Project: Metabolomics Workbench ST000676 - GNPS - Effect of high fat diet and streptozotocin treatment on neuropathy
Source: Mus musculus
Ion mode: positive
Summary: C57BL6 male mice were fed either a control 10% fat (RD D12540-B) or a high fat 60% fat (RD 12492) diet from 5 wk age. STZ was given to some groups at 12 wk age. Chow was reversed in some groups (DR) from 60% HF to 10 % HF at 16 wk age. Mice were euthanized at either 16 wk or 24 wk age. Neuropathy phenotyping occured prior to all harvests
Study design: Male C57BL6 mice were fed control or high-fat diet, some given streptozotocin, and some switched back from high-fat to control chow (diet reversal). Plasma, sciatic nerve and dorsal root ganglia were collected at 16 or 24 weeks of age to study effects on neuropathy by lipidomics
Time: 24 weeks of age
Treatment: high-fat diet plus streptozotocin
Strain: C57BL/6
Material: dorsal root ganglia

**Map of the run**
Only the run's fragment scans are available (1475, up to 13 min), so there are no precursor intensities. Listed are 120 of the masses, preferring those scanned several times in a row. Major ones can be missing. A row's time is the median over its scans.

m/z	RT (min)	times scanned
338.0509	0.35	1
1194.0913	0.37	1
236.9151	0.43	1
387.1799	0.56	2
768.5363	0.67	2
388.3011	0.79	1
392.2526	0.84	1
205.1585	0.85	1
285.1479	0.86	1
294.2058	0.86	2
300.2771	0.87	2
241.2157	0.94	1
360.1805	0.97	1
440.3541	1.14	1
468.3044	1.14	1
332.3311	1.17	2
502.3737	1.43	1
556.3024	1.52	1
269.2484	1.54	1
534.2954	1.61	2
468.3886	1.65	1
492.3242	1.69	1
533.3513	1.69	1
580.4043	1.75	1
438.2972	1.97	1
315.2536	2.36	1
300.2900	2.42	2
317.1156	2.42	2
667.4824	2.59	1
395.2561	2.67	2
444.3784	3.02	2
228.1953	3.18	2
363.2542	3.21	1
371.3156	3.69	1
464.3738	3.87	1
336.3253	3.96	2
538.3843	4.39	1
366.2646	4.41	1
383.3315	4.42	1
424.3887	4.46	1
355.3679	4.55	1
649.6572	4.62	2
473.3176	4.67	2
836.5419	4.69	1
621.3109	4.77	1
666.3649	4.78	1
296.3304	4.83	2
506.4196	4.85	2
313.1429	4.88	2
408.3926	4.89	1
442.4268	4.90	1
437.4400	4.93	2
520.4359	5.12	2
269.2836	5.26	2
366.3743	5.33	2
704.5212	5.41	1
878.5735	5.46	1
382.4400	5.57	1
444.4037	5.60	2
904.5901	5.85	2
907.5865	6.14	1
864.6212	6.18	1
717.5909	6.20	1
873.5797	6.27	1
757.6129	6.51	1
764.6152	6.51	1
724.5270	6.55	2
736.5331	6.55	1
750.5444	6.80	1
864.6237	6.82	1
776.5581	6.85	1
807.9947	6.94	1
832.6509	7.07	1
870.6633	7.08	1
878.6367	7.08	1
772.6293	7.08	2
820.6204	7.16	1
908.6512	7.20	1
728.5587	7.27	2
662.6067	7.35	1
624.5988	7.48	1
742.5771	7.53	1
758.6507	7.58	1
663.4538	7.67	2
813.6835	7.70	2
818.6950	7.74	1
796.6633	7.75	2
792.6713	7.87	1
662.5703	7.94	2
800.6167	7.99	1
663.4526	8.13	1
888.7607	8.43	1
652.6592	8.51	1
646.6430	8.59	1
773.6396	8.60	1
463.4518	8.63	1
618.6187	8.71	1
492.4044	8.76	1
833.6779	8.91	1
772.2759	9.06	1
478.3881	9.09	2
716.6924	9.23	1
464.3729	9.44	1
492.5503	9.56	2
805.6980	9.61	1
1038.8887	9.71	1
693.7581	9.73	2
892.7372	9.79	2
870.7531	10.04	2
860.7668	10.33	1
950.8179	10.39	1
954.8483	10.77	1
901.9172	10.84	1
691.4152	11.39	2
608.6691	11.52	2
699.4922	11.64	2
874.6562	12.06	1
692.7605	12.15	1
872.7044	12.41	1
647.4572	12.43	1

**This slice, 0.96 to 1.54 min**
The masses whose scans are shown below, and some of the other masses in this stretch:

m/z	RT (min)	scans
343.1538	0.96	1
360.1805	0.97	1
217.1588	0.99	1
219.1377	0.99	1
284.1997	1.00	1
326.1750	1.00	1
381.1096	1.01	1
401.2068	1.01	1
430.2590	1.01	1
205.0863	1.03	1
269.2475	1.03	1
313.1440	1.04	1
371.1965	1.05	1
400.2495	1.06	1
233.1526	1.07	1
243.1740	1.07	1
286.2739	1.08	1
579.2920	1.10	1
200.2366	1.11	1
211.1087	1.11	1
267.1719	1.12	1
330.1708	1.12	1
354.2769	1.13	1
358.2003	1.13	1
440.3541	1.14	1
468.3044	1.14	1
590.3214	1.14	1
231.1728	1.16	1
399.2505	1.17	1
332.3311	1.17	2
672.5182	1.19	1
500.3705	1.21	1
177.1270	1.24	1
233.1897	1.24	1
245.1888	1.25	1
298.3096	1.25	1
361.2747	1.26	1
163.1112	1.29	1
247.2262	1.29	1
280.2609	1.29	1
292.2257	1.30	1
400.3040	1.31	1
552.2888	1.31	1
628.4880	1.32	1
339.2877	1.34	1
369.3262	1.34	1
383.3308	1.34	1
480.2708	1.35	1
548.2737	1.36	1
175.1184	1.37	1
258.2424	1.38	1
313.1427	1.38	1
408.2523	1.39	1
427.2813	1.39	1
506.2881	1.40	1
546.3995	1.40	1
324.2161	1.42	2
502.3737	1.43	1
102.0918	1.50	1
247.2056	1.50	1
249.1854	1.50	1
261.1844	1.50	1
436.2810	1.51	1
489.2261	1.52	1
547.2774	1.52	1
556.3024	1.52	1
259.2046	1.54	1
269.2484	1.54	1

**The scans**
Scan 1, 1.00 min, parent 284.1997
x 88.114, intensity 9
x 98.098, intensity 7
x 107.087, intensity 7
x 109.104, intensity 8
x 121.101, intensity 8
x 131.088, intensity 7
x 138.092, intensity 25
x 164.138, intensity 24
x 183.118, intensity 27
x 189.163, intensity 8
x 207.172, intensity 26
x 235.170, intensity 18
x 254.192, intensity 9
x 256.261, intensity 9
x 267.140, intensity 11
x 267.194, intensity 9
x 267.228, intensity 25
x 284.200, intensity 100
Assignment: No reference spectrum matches. Formula: undetermined. By mass alone: 138.092 C8H12NO+, 121.101 C9H13+.

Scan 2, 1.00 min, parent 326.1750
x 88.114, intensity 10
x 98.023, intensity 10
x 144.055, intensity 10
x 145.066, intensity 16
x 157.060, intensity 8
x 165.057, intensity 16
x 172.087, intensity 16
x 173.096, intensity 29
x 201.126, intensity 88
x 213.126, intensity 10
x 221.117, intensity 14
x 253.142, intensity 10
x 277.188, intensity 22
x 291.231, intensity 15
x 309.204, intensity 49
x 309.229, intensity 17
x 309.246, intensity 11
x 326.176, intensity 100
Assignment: Ion formula probably C20H24NO3+. This scan alone may not settle the call.

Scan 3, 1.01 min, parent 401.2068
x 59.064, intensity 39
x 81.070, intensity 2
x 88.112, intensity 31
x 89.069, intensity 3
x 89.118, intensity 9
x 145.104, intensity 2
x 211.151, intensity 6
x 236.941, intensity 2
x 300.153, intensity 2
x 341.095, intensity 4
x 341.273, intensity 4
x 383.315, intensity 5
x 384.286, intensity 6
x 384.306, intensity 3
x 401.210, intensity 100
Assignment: Ion formula probably C22H29N2O5+. This ion alone may not settle the call.

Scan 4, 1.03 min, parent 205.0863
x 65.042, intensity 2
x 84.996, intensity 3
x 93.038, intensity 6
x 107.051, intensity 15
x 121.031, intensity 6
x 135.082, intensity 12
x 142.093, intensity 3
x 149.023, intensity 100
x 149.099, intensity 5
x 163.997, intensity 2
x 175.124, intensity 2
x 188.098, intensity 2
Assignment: [M+H-H2O]+ of C12H14O4; best candidate, uncertain: Monobutyl phthalate, CCCCOC(=O)c1ccccc1C(=O)O. Estimated probability 0.59.
Peak formulas, by exact mass: 149.023 C8H5O3+
Ranked candidates for C12H14O4 [M+H-H2O]+: Monobutyl phthalate, CCCCOC(=O)c1ccccc1C(=O)O: 0.59; other: 0.41

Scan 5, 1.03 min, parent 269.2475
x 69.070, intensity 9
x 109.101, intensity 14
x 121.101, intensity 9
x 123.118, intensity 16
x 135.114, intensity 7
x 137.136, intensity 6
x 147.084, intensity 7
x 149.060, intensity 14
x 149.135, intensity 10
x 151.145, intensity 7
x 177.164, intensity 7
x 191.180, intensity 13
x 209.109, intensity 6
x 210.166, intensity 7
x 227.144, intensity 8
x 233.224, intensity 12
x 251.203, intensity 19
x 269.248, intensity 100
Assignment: Ion formula probably C17H33O2+.

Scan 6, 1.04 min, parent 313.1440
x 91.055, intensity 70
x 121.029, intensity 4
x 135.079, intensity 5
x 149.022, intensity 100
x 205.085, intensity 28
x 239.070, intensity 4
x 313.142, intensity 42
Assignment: [M+H]+ of C19H20O4; probably Benzyl butyl phthalate, CCCCOC(=O)c1ccccc1C(=O)OCc1ccccc1 or a near isomer. Estimated probability 0.72. Class: Benzene and substituted derivatives.
Peak formulas, by exact mass: 313.142 C19H21O4+ precursor; 239.070 C15H11O3+; 205.085 C12H13O3+; 149.022 C8H5O3+; 91.055 C7H7+

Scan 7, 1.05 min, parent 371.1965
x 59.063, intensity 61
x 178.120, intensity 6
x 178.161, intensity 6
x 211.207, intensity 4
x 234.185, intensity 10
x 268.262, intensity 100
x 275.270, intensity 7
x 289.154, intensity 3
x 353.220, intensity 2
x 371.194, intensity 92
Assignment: Ion formula probably C21H27N2O4+. This ion alone may not settle the call.

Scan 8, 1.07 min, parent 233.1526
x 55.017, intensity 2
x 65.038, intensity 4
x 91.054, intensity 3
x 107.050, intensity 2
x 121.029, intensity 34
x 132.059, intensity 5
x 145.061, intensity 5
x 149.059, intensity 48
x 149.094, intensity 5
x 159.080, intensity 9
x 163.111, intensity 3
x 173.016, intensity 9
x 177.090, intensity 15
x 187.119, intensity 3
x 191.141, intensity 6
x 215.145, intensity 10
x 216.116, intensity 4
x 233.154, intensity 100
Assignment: Ion formula C15H21O2+; adduct and structure open. This scan alone may not settle the call. Estimated probability 0.92.
Peak formulas, by exact mass: 233.154 C15H21O2+ precursor; 215.145 C15H19O+; 159.080 C11H11O+; 149.059 C9H9O2+; 121.029 C7H5O2+; 107.050 C7H7O+; 91.054 C7H7+; 65.038 C5H5+; 55.017 C3H3O+

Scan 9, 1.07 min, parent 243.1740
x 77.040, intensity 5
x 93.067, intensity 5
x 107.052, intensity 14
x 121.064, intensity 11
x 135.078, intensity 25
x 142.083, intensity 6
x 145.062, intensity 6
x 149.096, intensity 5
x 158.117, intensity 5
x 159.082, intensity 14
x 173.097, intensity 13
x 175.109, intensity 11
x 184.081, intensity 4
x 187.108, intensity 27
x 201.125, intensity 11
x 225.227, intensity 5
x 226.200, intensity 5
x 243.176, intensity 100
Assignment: Ion formula probably C17H23O+.

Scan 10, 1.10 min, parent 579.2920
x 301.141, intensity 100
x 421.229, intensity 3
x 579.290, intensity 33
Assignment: Ion formula probably C32H44NaO8+. This scan alone may not settle the call. Estimated probability 0.85.
Peak formulas, by exact mass: 579.290 C32H44NaO8+ precursor; 301.141 C16H22NaO4+

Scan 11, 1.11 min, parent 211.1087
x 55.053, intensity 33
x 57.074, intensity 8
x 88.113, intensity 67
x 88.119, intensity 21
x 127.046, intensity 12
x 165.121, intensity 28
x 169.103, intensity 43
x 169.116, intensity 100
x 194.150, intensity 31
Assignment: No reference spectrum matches. Formula: undetermined. By mass alone: 55.053 C4H7+.

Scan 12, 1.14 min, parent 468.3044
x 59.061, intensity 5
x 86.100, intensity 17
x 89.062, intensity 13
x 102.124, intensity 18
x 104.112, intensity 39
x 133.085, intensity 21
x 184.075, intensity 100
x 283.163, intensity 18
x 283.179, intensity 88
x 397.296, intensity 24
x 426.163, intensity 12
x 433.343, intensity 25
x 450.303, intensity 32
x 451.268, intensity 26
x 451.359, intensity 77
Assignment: Ion formula C22H47NO7P+; adduct and structure open. This scan alone may not settle the call.

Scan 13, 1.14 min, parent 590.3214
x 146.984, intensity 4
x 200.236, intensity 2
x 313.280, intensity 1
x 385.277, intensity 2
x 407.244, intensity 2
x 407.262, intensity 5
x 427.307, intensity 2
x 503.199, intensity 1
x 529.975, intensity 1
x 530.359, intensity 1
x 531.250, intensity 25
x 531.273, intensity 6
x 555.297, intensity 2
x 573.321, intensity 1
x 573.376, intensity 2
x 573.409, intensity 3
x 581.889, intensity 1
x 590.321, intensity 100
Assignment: Tentatively the lipid LPC 22:6 (C30H50NO7P, [M+Na]+). Estimated probability 0.58.
Peak formulas, by exact mass: 590.321 C30H50NNaO7P+ precursor; 531.273 C27H43NNaO6P+•; 531.250 C27H41NaO7P+; 146.984 C4H4O4P+

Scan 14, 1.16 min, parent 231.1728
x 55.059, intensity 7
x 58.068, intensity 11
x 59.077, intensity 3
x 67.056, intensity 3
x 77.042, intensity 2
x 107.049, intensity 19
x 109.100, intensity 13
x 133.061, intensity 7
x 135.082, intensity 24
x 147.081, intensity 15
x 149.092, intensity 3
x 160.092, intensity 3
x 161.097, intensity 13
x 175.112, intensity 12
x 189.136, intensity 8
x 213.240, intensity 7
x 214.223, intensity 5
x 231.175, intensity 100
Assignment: Ion formula probably C16H23O+. This spectrum alone may not be enough to confirm it.

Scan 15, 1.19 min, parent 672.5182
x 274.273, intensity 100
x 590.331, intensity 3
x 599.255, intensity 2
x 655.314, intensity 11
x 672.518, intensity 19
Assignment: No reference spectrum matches. Tentative formulas, best first: C41H70NO6+, score 0.21.

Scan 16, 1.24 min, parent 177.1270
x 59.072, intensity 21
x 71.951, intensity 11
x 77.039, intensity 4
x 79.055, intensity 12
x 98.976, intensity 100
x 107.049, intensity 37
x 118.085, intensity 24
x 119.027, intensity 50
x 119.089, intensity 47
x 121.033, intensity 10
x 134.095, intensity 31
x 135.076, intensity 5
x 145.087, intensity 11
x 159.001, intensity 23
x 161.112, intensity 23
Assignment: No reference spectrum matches. Formula: undetermined.

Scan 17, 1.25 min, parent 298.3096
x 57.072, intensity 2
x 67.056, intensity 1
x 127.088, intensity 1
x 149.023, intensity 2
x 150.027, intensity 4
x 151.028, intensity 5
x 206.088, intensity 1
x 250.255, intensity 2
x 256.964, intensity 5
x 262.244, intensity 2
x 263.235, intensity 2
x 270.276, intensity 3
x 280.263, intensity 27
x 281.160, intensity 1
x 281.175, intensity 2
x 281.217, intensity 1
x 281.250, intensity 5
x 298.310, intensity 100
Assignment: Ion formula probably C19H40NO+. This scan alone may not settle the call.

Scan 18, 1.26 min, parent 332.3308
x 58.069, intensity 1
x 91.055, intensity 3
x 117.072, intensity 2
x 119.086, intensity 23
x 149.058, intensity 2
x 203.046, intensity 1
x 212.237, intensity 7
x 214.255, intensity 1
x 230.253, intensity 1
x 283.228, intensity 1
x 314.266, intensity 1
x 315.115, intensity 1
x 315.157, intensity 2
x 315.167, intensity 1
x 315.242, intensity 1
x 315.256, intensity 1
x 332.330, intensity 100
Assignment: Ion formula C23H42N+; adduct and structure open. This scan alone may not settle the call. Estimated probability 0.95.
Peak formulas, by exact mass: 332.330 C23H42N+ precursor; 212.237 C14H30N+; 119.086 C9H11+; 91.055 C7H7+

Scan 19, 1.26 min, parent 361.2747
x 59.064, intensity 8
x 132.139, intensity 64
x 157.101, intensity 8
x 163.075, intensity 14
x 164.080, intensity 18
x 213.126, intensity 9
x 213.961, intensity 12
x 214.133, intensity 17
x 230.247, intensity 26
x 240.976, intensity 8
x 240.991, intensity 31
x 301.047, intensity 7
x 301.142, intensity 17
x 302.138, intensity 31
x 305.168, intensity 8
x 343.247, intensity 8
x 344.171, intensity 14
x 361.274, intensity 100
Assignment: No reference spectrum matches. Formula: undetermined. By mass alone: 157.101 C12H13+, 132.139 C7H18NO+.

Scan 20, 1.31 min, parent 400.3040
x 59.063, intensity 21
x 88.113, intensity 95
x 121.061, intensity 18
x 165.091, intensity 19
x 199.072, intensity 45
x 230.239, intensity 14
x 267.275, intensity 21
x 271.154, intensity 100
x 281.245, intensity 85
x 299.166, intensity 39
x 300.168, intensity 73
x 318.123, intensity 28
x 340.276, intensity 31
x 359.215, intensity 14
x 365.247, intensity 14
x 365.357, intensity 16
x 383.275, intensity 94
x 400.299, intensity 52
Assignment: Ion formula C22H42NO5+; adduct and structure open. This scan alone may not settle the call.

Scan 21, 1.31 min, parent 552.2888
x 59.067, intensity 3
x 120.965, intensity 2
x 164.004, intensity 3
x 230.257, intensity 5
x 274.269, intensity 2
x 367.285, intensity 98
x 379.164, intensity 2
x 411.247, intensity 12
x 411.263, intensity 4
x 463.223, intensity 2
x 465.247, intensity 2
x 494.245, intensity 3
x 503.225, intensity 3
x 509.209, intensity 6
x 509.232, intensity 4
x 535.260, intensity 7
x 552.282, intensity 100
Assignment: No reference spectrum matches. Tentative formulas, best first: C31H42N3O4S+, score 0.18.

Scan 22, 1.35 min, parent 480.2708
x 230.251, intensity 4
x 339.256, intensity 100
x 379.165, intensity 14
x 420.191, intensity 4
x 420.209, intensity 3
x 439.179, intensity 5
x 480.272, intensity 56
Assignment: Ion formula C22H43NO8P+; adduct and structure open. This scan alone may not settle the call.

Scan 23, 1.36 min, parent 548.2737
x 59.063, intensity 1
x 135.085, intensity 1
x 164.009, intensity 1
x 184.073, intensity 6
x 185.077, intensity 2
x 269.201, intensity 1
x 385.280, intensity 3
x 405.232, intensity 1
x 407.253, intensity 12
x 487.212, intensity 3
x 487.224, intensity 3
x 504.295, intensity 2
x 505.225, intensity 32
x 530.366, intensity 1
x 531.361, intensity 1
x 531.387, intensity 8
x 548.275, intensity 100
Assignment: Ion formula C27H44NNaO7P+; adduct and structure open.

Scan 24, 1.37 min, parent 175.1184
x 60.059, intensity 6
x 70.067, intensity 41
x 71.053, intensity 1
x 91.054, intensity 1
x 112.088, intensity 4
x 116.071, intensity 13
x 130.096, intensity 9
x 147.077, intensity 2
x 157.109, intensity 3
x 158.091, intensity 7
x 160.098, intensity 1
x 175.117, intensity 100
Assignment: C6H14N4O2, seen as [M+H]+. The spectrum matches Arginine, N=C(N)NCCCC(N)C(=O)O (MSI level 2). Stereochemistry is not determined.
Peak formulas, by exact mass: 175.117 C6H15N4O2+ precursor; 157.109 C6H13N4O+; 116.071 C5H10NO2+ (piece *CCCC(N)C(=O)O); 112.088 C5H10N3+

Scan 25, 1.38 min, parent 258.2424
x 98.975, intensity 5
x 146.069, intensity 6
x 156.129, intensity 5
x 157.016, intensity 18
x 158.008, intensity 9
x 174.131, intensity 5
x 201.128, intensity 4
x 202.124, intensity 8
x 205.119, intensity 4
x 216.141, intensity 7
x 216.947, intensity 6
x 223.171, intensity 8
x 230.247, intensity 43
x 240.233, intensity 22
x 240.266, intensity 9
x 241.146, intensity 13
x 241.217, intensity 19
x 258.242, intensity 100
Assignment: Ion formula C15H32NO2+; adduct and structure open.

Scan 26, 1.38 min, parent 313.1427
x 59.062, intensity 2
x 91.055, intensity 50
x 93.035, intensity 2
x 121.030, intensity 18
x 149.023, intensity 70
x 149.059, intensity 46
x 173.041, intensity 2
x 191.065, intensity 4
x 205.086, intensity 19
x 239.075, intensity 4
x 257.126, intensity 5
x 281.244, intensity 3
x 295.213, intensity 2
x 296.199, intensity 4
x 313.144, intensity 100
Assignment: [M+H]+ of C19H20O4; a weak lead is Benzyl butyl phthalate, CCCCOC(=O)c1ccccc1C(=O)OCc1ccccc1 or something close to it. Estimated probability 0.69.
Peak formulas, by exact mass: 313.144 C19H21O4+ precursor; 205.086 C12H13O3+; 149.059 C9H9O2+; 149.023 C8H5O3+; 121.030 C7H5O2+; 91.055 C7H7+

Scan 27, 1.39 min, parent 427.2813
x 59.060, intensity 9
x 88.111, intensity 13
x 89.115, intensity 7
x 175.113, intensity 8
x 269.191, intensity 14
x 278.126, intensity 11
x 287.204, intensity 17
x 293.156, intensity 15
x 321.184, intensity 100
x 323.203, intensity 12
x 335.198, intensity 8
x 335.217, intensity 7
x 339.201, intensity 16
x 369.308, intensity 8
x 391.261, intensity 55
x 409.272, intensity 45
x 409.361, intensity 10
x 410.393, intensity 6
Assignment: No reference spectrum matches. Formula: undetermined. Mass differences fit H2O to 409.272, 2 H2O to 391.261. By mass alone: 59.060 C2H7N2+.

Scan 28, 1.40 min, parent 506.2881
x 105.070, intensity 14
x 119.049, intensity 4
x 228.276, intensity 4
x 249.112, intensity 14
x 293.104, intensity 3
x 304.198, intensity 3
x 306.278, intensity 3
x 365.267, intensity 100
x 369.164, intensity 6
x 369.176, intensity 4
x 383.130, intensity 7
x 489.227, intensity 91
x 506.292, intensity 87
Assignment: Ion formula probably C24H45NO8P+. Estimated probability 0.69. Class: Glycerophospholipids.
Peak formulas, by exact mass: 506.292 C24H45NO8P+ precursor; 365.267 C22H37O4+; 249.112 C14H17O4+; 119.049 C8H7O+; 105.070 C8H9+

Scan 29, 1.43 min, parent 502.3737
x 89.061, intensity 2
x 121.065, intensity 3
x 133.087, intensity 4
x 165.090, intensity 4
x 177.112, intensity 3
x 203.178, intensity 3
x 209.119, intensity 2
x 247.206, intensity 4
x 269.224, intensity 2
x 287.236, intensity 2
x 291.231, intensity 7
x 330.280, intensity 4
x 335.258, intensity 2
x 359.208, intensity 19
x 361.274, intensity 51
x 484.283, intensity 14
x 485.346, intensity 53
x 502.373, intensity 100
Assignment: [M+NH4]+ of C27H48O7; a weak lead is CCCCCCCCCc1ccc(OCCOCCOCCOCCOCCOCCO)cc1 or something close to it.

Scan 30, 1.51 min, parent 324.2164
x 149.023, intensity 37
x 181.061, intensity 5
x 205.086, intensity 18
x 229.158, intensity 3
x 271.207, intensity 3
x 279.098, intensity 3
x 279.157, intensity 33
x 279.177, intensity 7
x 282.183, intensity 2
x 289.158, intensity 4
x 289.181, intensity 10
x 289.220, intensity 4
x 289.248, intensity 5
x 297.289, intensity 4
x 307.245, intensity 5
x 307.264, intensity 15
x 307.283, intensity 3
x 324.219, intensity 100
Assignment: Ion formula probably C18H30NO4+.

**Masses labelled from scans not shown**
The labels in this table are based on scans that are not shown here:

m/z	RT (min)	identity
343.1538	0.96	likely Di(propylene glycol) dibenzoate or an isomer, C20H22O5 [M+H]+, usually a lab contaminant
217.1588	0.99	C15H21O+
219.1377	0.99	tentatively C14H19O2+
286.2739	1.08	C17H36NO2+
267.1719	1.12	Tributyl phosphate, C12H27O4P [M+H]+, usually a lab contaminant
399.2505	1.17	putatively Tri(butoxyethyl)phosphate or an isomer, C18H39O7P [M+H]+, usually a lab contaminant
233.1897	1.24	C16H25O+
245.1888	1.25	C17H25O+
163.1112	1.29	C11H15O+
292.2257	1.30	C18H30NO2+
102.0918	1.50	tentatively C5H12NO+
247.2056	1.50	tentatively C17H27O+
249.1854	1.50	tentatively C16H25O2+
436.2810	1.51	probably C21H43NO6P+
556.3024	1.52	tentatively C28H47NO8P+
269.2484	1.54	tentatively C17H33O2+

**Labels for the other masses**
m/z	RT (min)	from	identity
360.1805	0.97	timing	probably [M+NH4]+ of the molecule that gives 343.1538 (likely Di(propylene glycol) dibenzoate or an isomer), usually a lab contaminant
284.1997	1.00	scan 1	unassigned
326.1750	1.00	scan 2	tentatively C20H24NO3+
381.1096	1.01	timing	probably [M+K]+ of the molecule that gives 343.1538 (likely Di(propylene glycol) dibenzoate or an isomer), usually a lab contaminant
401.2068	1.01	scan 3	tentatively C22H29N2O5+
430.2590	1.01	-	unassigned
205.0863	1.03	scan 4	tentatively Monobutyl phthalate, C12H14O4 [M+H-H2O]+, usually a lab contaminant
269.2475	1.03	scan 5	tentatively C17H33O2+
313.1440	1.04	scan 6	likely Benzyl butyl phthalate or an isomer, C19H20O4 [M+H]+, usually a lab contaminant
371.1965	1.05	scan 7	tentatively C21H27N2O4+
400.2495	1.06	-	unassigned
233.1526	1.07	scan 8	probably C15H21O2+
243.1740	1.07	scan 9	tentatively C17H23O+
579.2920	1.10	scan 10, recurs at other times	tentatively C32H44NaO8+ (perhaps background, or a peak's tail)
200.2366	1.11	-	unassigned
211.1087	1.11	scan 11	unassigned
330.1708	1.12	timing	probably [M+NH4]+ of the molecule that gives 313.1440 (likely Benzyl butyl phthalate or an isomer), usually a lab contaminant
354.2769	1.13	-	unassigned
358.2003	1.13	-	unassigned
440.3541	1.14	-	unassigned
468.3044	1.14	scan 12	probably C22H47NO7P+
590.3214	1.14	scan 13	tentatively LPC 22:6, C30H50NO7P [M+Na]+
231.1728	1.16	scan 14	tentatively C16H23O+
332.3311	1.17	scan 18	probably C23H42N+
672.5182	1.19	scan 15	unassigned
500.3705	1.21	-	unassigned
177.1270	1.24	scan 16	unassigned
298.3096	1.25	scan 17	tentatively C19H40NO+
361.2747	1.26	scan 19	unassigned
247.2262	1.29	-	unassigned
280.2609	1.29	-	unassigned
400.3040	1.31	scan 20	probably C22H42NO5+
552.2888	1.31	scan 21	unassigned
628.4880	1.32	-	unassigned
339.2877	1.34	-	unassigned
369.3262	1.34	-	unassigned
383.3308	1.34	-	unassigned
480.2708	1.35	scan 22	probably C22H43NO8P+
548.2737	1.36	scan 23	probably C27H44NNaO7P+
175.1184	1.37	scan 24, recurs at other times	putatively Arginine, C6H14N4O2 [M+H]+ (perhaps background, or a peak's tail)
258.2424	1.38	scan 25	probably C15H32NO2+
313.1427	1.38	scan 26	tentatively Benzyl butyl phthalate or an isomer, C19H20O4 [M+H]+, usually a lab contaminant
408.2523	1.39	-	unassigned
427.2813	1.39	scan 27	unassigned
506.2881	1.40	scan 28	tentatively C24H45NO8P+
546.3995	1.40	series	likely an ethoxylated polymer, one of a series with steps of C2H4O
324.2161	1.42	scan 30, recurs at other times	tentatively C18H30NO4+ (perhaps background, or a peak's tail)
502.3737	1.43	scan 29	tentatively CCCCCCCCCc1ccc(OCCOCCOCCOCCOCCOCCO)cc1 or an isomer, C27H48O7 [M+NH4]+, usually a lab contaminant
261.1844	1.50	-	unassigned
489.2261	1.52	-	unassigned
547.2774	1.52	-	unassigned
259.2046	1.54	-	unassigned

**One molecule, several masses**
- At 0.96 min, 3 masses probably come from one molecule, likely Di(propylene glycol) dibenzoate or an isomer (C20H22O5), usually a lab contaminant: 343.1538 [M+H]+, 360.1805 [M+NH4]+ and 381.1096 [M+K]+.
- At 1.04 min, 2 masses probably come from one molecule, likely Benzyl butyl phthalate or an isomer (C19H20O4), usually a lab contaminant: 313.1440 [M+H]+ and 330.1708 [M+NH4]+.